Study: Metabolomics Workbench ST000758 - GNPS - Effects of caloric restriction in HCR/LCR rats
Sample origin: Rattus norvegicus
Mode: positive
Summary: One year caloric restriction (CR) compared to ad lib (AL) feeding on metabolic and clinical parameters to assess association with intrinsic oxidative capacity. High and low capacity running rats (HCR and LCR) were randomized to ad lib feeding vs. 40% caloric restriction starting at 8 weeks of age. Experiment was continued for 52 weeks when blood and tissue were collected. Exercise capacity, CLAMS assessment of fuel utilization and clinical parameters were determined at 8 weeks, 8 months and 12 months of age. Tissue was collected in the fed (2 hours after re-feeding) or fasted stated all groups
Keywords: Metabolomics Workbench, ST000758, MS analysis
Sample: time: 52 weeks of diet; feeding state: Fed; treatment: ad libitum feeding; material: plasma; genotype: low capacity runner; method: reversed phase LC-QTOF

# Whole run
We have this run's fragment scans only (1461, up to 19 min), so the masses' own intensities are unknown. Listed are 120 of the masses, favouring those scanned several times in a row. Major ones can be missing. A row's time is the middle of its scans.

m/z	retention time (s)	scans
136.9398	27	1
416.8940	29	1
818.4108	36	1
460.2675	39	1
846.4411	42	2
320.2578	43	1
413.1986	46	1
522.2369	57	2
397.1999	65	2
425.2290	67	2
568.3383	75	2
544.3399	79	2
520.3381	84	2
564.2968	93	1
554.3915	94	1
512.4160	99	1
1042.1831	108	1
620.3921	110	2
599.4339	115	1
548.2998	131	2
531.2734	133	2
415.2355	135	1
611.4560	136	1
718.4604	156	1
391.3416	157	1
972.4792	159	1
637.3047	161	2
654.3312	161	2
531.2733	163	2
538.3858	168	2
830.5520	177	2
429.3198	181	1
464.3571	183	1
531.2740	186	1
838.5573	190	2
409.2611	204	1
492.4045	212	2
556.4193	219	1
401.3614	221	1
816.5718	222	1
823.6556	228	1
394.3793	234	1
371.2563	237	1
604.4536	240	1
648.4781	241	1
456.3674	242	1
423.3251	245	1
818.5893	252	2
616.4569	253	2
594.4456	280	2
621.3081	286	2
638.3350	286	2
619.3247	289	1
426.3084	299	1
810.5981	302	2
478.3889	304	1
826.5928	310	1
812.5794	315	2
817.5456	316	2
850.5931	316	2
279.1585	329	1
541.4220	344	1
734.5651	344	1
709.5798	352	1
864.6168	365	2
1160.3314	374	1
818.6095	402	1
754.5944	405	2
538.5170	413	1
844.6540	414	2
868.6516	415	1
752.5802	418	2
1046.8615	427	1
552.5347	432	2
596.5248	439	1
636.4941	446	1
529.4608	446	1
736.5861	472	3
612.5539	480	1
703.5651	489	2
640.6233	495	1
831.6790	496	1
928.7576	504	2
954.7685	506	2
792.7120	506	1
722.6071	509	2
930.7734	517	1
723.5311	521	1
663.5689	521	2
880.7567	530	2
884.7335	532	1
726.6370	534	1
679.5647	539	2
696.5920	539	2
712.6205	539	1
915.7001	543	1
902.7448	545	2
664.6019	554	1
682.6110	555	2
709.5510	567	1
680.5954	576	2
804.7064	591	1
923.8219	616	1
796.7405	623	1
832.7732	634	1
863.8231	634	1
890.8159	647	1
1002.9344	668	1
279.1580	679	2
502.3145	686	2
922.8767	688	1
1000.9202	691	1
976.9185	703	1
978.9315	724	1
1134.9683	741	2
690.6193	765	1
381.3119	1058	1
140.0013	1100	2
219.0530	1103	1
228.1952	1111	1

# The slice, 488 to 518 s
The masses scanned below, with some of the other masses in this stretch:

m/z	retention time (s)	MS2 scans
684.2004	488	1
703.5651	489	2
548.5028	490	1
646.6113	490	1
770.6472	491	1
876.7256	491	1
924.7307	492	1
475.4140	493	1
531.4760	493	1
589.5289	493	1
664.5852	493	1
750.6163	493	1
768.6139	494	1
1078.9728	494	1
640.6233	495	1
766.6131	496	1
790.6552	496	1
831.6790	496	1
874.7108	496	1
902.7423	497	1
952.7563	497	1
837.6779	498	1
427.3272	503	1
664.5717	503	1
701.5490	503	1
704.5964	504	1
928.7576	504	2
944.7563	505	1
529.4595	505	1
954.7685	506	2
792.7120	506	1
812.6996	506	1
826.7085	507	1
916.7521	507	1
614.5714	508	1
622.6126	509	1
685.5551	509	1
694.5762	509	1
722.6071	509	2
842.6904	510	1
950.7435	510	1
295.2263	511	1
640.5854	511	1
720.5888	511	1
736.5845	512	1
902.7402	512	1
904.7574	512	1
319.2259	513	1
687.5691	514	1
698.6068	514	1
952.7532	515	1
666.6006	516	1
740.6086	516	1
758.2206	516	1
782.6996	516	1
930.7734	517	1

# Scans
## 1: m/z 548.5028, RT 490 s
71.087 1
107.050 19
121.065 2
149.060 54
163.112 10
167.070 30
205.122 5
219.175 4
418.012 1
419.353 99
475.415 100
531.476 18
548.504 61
Likely Irganox 1076, CCCCCCCCCCCCCCCCCCOC(=O)CCc1cc(C(C)(C)C)c(O)c(C(C)(C)C)c1 or a close isomer (C35H62O3, [M+NH4]+). Estimated probability 0.87. Class: Fatty Acyls.
Chance of each structure for C35H62O3 [M+NH4]+:
39% Irganox 1076, CCCCCCCCCCCCCCCCCCOC(=O)CCc1cc(C(C)(C)C)c(O)c(C(C)(C)C)c1
3% octadecyl 3-(2,3-ditert-butyl-4-hydroxyphenyl)propanoate, CCCCCCCCCCCCCCCCCCOC(=O)CCc1ccc(O)c(C(C)(C)C)c1C(C)(C)C
58% none of these
Assigned peaks:
107.050 C7H7O+
149.060 C9H9O2+
163.112 C11H15O+
167.070 C9H11O3+
205.122 C13H17O2+
219.175 C15H23O+
419.353 C27H47O3+ (C8H19N lost)
475.415 C31H55O3+ (C4H11N lost)
531.476 C35H63O3+ (NH3 lost)
548.504 C35H66NO3+ (precursor)

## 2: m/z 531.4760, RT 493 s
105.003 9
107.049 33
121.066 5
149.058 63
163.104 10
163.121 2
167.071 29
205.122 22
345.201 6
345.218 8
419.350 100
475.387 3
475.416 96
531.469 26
Appears at about the same time as scan 1, and the two masses fit one molecule, C35H62O3, as [M+NH4]+ there and [M+H]+ here. That would make the ion C35H63O3+.
Assigned peaks:
107.049 C7H7O+
121.066 C8H9O+
167.071 C9H11O3+
205.122 C13H17O2+
475.416 C31H55O3+ (C4H8 lost)

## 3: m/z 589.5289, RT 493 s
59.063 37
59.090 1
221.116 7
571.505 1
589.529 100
Ion formula C37H69N2O3+; adduct and structure open. This ion alone may not settle the call.

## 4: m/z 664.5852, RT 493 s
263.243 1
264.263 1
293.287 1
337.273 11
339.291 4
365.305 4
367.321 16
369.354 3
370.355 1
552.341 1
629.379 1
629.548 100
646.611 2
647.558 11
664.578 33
C41H78NO5+; most likely C41H74O5 as [M+NH4]+. No structure assigned. Estimated probability 1.00. Class: Glycerolipids.
Assigned peaks:
337.273 C21H37O3+
367.321 C23H43O3+
629.548 C41H73O4+ (H2O + NH3 lost)

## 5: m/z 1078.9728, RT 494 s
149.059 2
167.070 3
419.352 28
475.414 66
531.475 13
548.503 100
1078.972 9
Elutes with scan 1, and together they fit one molecule, C35H62O3, as [M+NH4]+ there and [2M+NH4]+ here. That would make the ion C70H128NO6+.

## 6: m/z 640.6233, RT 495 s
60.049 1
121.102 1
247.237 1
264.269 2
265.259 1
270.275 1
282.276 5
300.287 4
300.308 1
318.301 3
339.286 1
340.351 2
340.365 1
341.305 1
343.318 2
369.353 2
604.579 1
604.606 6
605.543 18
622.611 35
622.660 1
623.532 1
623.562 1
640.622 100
A weak lead: Cer 40:0;O3, C40H81NO4, [M+H]+. This scan alone may not settle the call. Estimated probability 0.62.
Assigned peaks:
264.269 C18H34N+
318.301 C18H40NO3+
604.606 C40H78NO2+ (2 H2O lost)
622.611 C40H80NO3+ (H2O lost)
640.622 C40H82NO4+ (precursor)

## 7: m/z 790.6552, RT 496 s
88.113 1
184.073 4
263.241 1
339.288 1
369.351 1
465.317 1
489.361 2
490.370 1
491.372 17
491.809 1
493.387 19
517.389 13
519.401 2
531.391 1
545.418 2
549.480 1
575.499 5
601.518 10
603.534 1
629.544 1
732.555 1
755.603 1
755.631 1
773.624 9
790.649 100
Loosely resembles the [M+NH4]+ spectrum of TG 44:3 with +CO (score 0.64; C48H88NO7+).

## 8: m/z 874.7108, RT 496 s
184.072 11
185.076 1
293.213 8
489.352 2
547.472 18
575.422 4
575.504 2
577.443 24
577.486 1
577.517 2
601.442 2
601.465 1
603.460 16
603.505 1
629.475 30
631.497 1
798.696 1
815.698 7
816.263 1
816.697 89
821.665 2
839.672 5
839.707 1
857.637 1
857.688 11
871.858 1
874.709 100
Ion formula C53H96NO8+; adduct and structure open. This scan alone may not settle the call.

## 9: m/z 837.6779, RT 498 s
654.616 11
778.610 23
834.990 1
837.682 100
Lipid SM 42:1;O2 (C47H95N2O6P, [M+Na]+); chains and positions are not fixed. Estimated probability 0.94.
Assigned peaks:
778.610 C44H86NNaO6P+ (C3H9N lost)
837.682 C47H95N2NaO6P+ (precursor)

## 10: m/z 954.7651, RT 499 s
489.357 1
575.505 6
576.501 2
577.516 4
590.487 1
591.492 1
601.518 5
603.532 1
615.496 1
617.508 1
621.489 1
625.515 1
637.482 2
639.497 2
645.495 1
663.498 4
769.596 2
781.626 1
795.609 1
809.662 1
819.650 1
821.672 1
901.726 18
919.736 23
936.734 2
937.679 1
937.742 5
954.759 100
Losses from the precursor: NH3 to 937.742, H2O + NH3 to 919.736.

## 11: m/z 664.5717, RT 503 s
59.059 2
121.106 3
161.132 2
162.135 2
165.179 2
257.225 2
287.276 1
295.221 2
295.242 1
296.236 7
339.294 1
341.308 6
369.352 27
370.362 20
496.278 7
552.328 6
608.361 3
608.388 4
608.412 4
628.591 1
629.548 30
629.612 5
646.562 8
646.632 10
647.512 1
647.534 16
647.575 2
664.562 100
Losses from the precursor: H2O to 646.562. Low-mass fragments fit 161.132 C12H17+.

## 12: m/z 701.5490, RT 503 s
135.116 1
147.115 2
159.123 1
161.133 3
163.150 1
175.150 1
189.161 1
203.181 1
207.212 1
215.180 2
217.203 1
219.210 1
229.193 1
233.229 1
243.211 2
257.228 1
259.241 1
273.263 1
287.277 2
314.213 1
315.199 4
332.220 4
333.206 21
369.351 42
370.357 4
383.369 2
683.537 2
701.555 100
Likely the lipid CE 18:3;O2 (C45H74O4, [M+Na]+). This ion alone may not settle the call. Estimated probability 0.83.
Assigned peaks:
161.133 C12H17+
215.180 C16H23+
243.211 C18H27+
383.369 C28H47+
683.537 C45H72NaO3+ (H2O lost)
701.555 C45H74NaO4+ (precursor)

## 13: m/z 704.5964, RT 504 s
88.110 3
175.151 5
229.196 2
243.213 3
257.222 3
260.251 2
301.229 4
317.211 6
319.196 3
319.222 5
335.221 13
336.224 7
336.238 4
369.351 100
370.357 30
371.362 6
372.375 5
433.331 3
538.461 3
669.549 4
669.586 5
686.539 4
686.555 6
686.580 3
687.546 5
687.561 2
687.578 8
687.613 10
Ion formula probably C47H78NO3+. Estimated probability 0.58.
Assigned peaks:
317.211 C20H29O3+
369.351 C27H45+

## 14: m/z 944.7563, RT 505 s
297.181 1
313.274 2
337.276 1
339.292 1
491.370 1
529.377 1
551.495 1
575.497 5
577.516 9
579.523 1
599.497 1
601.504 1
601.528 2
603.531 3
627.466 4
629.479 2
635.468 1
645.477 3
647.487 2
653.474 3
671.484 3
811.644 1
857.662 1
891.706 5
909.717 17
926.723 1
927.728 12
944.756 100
Ion formula probably C57H102NO9+. Estimated probability 0.67.
Assigned peaks:
313.274 C19H37O3+
337.276 C21H37O3+
491.370 C37H47+
529.377 C29H53O8+
627.466 C39H63O6+
629.479 C39H65O6+
645.477 C39H65O7+
647.487 C39H67O7+
811.644 C51H87O7+ (C6H15NO2 lost)
891.706 C57H95O7+ (2 H2O + NH3 lost)
909.717 C57H97O8+ (H2O + NH3 lost)
927.728 C57H99O9+ (NH3 lost)
944.756 C57H102NO9+ (precursor)

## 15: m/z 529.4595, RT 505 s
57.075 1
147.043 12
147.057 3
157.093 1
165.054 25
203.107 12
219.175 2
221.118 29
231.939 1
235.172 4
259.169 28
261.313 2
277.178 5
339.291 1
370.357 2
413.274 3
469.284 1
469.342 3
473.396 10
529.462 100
Tentatively CCCCCCCCCCCCCCCCCCOC(=O)C=Cc1cc(C(C)(C)C)c(O)c(C(C)(C)C)c1 or a related isomer (C35H60O3, [M+H]+). This scan alone may not settle the call. Estimated probability 0.60.
Assigned peaks:
203.107 C13H15O2+
219.175 C15H23O+
221.118 C13H17O3+
259.169 C17H23O2+
529.462 C35H61O3+ (precursor)

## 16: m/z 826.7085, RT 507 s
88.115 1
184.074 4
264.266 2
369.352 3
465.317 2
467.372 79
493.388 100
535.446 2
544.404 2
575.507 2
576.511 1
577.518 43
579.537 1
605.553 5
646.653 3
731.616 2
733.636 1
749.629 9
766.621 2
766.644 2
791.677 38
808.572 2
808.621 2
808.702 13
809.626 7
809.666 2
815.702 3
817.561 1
Ion formula probably C49H96NO8+. This scan alone may not settle the call. Estimated probability 0.57.
Assigned peaks:
467.372 C28H51O5+
577.518 C37H69O4+
605.553 C39H73O4+
749.629 C46H85O7+
791.677 C49H91O7+ (H2O + NH3 lost)
808.702 C49H94NO7+ (H2O lost)

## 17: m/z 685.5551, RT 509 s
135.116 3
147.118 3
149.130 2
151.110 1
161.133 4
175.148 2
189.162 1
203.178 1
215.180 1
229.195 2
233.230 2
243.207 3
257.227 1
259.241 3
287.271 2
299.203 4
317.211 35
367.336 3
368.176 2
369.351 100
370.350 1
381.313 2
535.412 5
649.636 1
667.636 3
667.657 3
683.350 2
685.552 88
Ion formula probably C47H73O3+. Estimated probability 0.57.
Chance of each structure:
12% CCCCCC(O)C=CC1C(=O)C=CC1CC=CCCCC(=O)OC1CCC2(C)C(=CCC3C2CCC2(C)C(C(C)CCCC(C)C)CCC32)C1 as [M+H-H2O]+
5% CCCCCC=CC=C1C(=O)C=CC1CC=CCCCC(=O)OC1CCC2(C)C(=CCC3C2CCC2(C)C(C(C)CCCC(C)C)CCC32)C1 as [M+H]+ (in silico)
5% CCCCCC(O)C=CC1C(O)CC(=O)C1CC=CCCCC(=O)OC1CCC2(C)C(=CCC3C2CCC2(C)C(C(C)CCCC(C)C)CCC32)C1 as [M+H-2H2O]+
78% none of these
Assigned peaks:
161.133 C12H17+
317.211 C20H29O3+
369.351 C27H45+
685.552 C47H73O3+ (precursor)

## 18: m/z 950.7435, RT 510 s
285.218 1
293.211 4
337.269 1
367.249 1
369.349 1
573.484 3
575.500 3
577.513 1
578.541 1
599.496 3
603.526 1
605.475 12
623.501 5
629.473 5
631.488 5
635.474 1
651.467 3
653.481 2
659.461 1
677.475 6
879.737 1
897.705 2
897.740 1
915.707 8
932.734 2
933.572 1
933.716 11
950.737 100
Losses from the precursor: H2O to 932.734, H2O + NH3 to 915.707.

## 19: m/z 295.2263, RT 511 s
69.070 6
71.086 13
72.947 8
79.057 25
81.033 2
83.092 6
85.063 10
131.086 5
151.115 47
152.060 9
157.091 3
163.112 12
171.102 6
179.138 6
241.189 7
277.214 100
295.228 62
C18H31O3+; most likely C18H30O3 as [M+H]+. No structure assigned.

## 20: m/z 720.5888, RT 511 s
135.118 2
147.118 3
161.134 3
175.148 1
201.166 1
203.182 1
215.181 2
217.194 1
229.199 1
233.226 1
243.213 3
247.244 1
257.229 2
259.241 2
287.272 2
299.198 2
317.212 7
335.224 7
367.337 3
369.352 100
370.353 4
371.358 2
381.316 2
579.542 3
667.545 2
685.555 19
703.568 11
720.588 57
Losses from the precursor: NH3 to 703.568, H2O + NH3 to 685.555.

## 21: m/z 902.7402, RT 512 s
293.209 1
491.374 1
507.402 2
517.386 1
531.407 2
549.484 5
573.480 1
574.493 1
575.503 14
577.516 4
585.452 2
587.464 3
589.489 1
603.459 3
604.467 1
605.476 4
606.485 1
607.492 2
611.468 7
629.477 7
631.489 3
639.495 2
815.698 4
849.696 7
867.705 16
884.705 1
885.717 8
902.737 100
Losses from the precursor: NH3 to 885.717, H2O + NH3 to 867.705.

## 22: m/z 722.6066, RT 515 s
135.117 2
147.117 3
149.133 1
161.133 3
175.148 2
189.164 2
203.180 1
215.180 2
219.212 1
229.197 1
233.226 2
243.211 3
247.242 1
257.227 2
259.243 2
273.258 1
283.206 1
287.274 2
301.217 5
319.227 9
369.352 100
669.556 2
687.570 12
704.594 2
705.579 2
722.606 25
Ion formula C47H80NO4+; adduct and structure open. Estimated probability 0.99. Class: Steroids and steroid derivatives.
Assigned peaks:
301.217 C20H29O2+
319.227 C20H31O3+
369.352 C27H45+
687.570 C47H75O3+ (H2O + NH3 lost)
722.606 C47H80NO4+ (precursor)

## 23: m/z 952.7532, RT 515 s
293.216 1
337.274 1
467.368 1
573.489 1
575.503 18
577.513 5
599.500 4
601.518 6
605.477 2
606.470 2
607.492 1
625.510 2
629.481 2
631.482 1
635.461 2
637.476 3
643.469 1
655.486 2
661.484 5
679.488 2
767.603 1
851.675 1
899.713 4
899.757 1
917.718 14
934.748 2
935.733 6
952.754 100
Ion formula C57H103NNaO8+; adduct and structure open. This ion alone may not settle the call. Estimated probability 0.91.
Assigned peaks:
599.500 C37H68NaO4+
606.470 C34H65NNaO6+
625.510 C40H67NO4+•
679.488 C41H68NaO6+
934.748 C57H101NNaO7+ (H2O lost)
935.733 C57H100NaO8+ (NH3 lost)
952.754 C57H103NNaO8+ (precursor)

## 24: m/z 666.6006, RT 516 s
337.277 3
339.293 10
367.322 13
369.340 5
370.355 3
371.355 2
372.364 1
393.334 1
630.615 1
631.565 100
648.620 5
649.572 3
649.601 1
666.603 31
C41H80NO5+; most likely C41H76O5 as [M+NH4]+. No structure assigned. Estimated probability 0.99. Class: Glycerolipids.
Assigned peaks:
339.293 C24H37N+•
367.322 C23H43O3+
631.565 C41H75O4+ (H2O + NH3 lost)
666.603 C41H80NO5+ (precursor)

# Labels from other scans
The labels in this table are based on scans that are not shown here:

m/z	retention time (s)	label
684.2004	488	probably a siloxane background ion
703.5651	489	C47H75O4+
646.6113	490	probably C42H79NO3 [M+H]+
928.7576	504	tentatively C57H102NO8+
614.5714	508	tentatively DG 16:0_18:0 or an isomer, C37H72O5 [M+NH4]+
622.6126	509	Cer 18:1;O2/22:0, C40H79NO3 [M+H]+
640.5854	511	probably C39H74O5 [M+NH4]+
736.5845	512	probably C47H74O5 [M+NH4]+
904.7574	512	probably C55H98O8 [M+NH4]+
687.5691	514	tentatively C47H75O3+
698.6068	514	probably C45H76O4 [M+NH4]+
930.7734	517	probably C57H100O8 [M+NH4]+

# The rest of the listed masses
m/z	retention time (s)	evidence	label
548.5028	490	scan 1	likely Irganox 1076 or an isomer, C35H62O3 [M+NH4]+, usually a lab contaminant
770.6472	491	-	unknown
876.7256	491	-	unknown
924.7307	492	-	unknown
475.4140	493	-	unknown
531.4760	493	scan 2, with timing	probably [M+H]+ of the molecule that gives 548.5028 (likely Irganox 1076 or an isomer), usually a lab contaminant
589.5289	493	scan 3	probably C37H69N2O3+
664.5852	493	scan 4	probably C41H74O5 [M+NH4]+
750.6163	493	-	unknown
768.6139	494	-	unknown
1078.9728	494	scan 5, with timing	probably [2M+NH4]+ of the molecule that gives 548.5028 (likely Irganox 1076 or an isomer), usually a lab contaminant
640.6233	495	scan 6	tentatively Cer 40:0;O3, C40H81NO4 [M+H]+
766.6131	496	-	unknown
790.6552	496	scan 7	unknown
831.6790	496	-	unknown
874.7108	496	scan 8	probably C53H96NO8+
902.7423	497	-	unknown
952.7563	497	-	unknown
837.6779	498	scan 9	SM 42:1;O2, C47H95N2O6P [M+Na]+
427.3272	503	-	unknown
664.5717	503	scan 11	unknown
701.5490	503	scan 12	likely CE 18:3;O2, C45H74O4 [M+Na]+
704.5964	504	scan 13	tentatively C47H78NO3+
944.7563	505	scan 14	tentatively C57H102NO9+
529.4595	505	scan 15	tentatively CCCCCCCCCCCCCCCCCCOC(=O)C=Cc1cc(C(C)(C)C)c(O)c(C(C)(C)C)c1 or an isomer, C35H60O3 [M+H]+, usually a lab contaminant
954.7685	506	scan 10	unknown
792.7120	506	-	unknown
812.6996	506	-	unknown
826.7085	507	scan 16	tentatively C49H96NO8+
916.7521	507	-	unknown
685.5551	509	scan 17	tentatively C47H73O3+
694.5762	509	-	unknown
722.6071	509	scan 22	C47H80NO4+
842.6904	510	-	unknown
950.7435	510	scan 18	unknown
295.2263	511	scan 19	probably C18H30O3 [M+H]+
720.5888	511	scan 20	unknown
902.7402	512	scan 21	unknown
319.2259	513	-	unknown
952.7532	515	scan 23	probably C57H103NNaO8+
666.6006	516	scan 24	probably C41H76O5 [M+NH4]+
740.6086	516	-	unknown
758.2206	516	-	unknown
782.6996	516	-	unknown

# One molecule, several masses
- At 490 s, 3 masses probably come from one molecule, likely Irganox 1076 or an isomer (C35H62O3), usually a lab contaminant: 548.5028 [M+NH4]+, 531.4760 [M+H]+ and 1078.9728 [2M+NH4]+.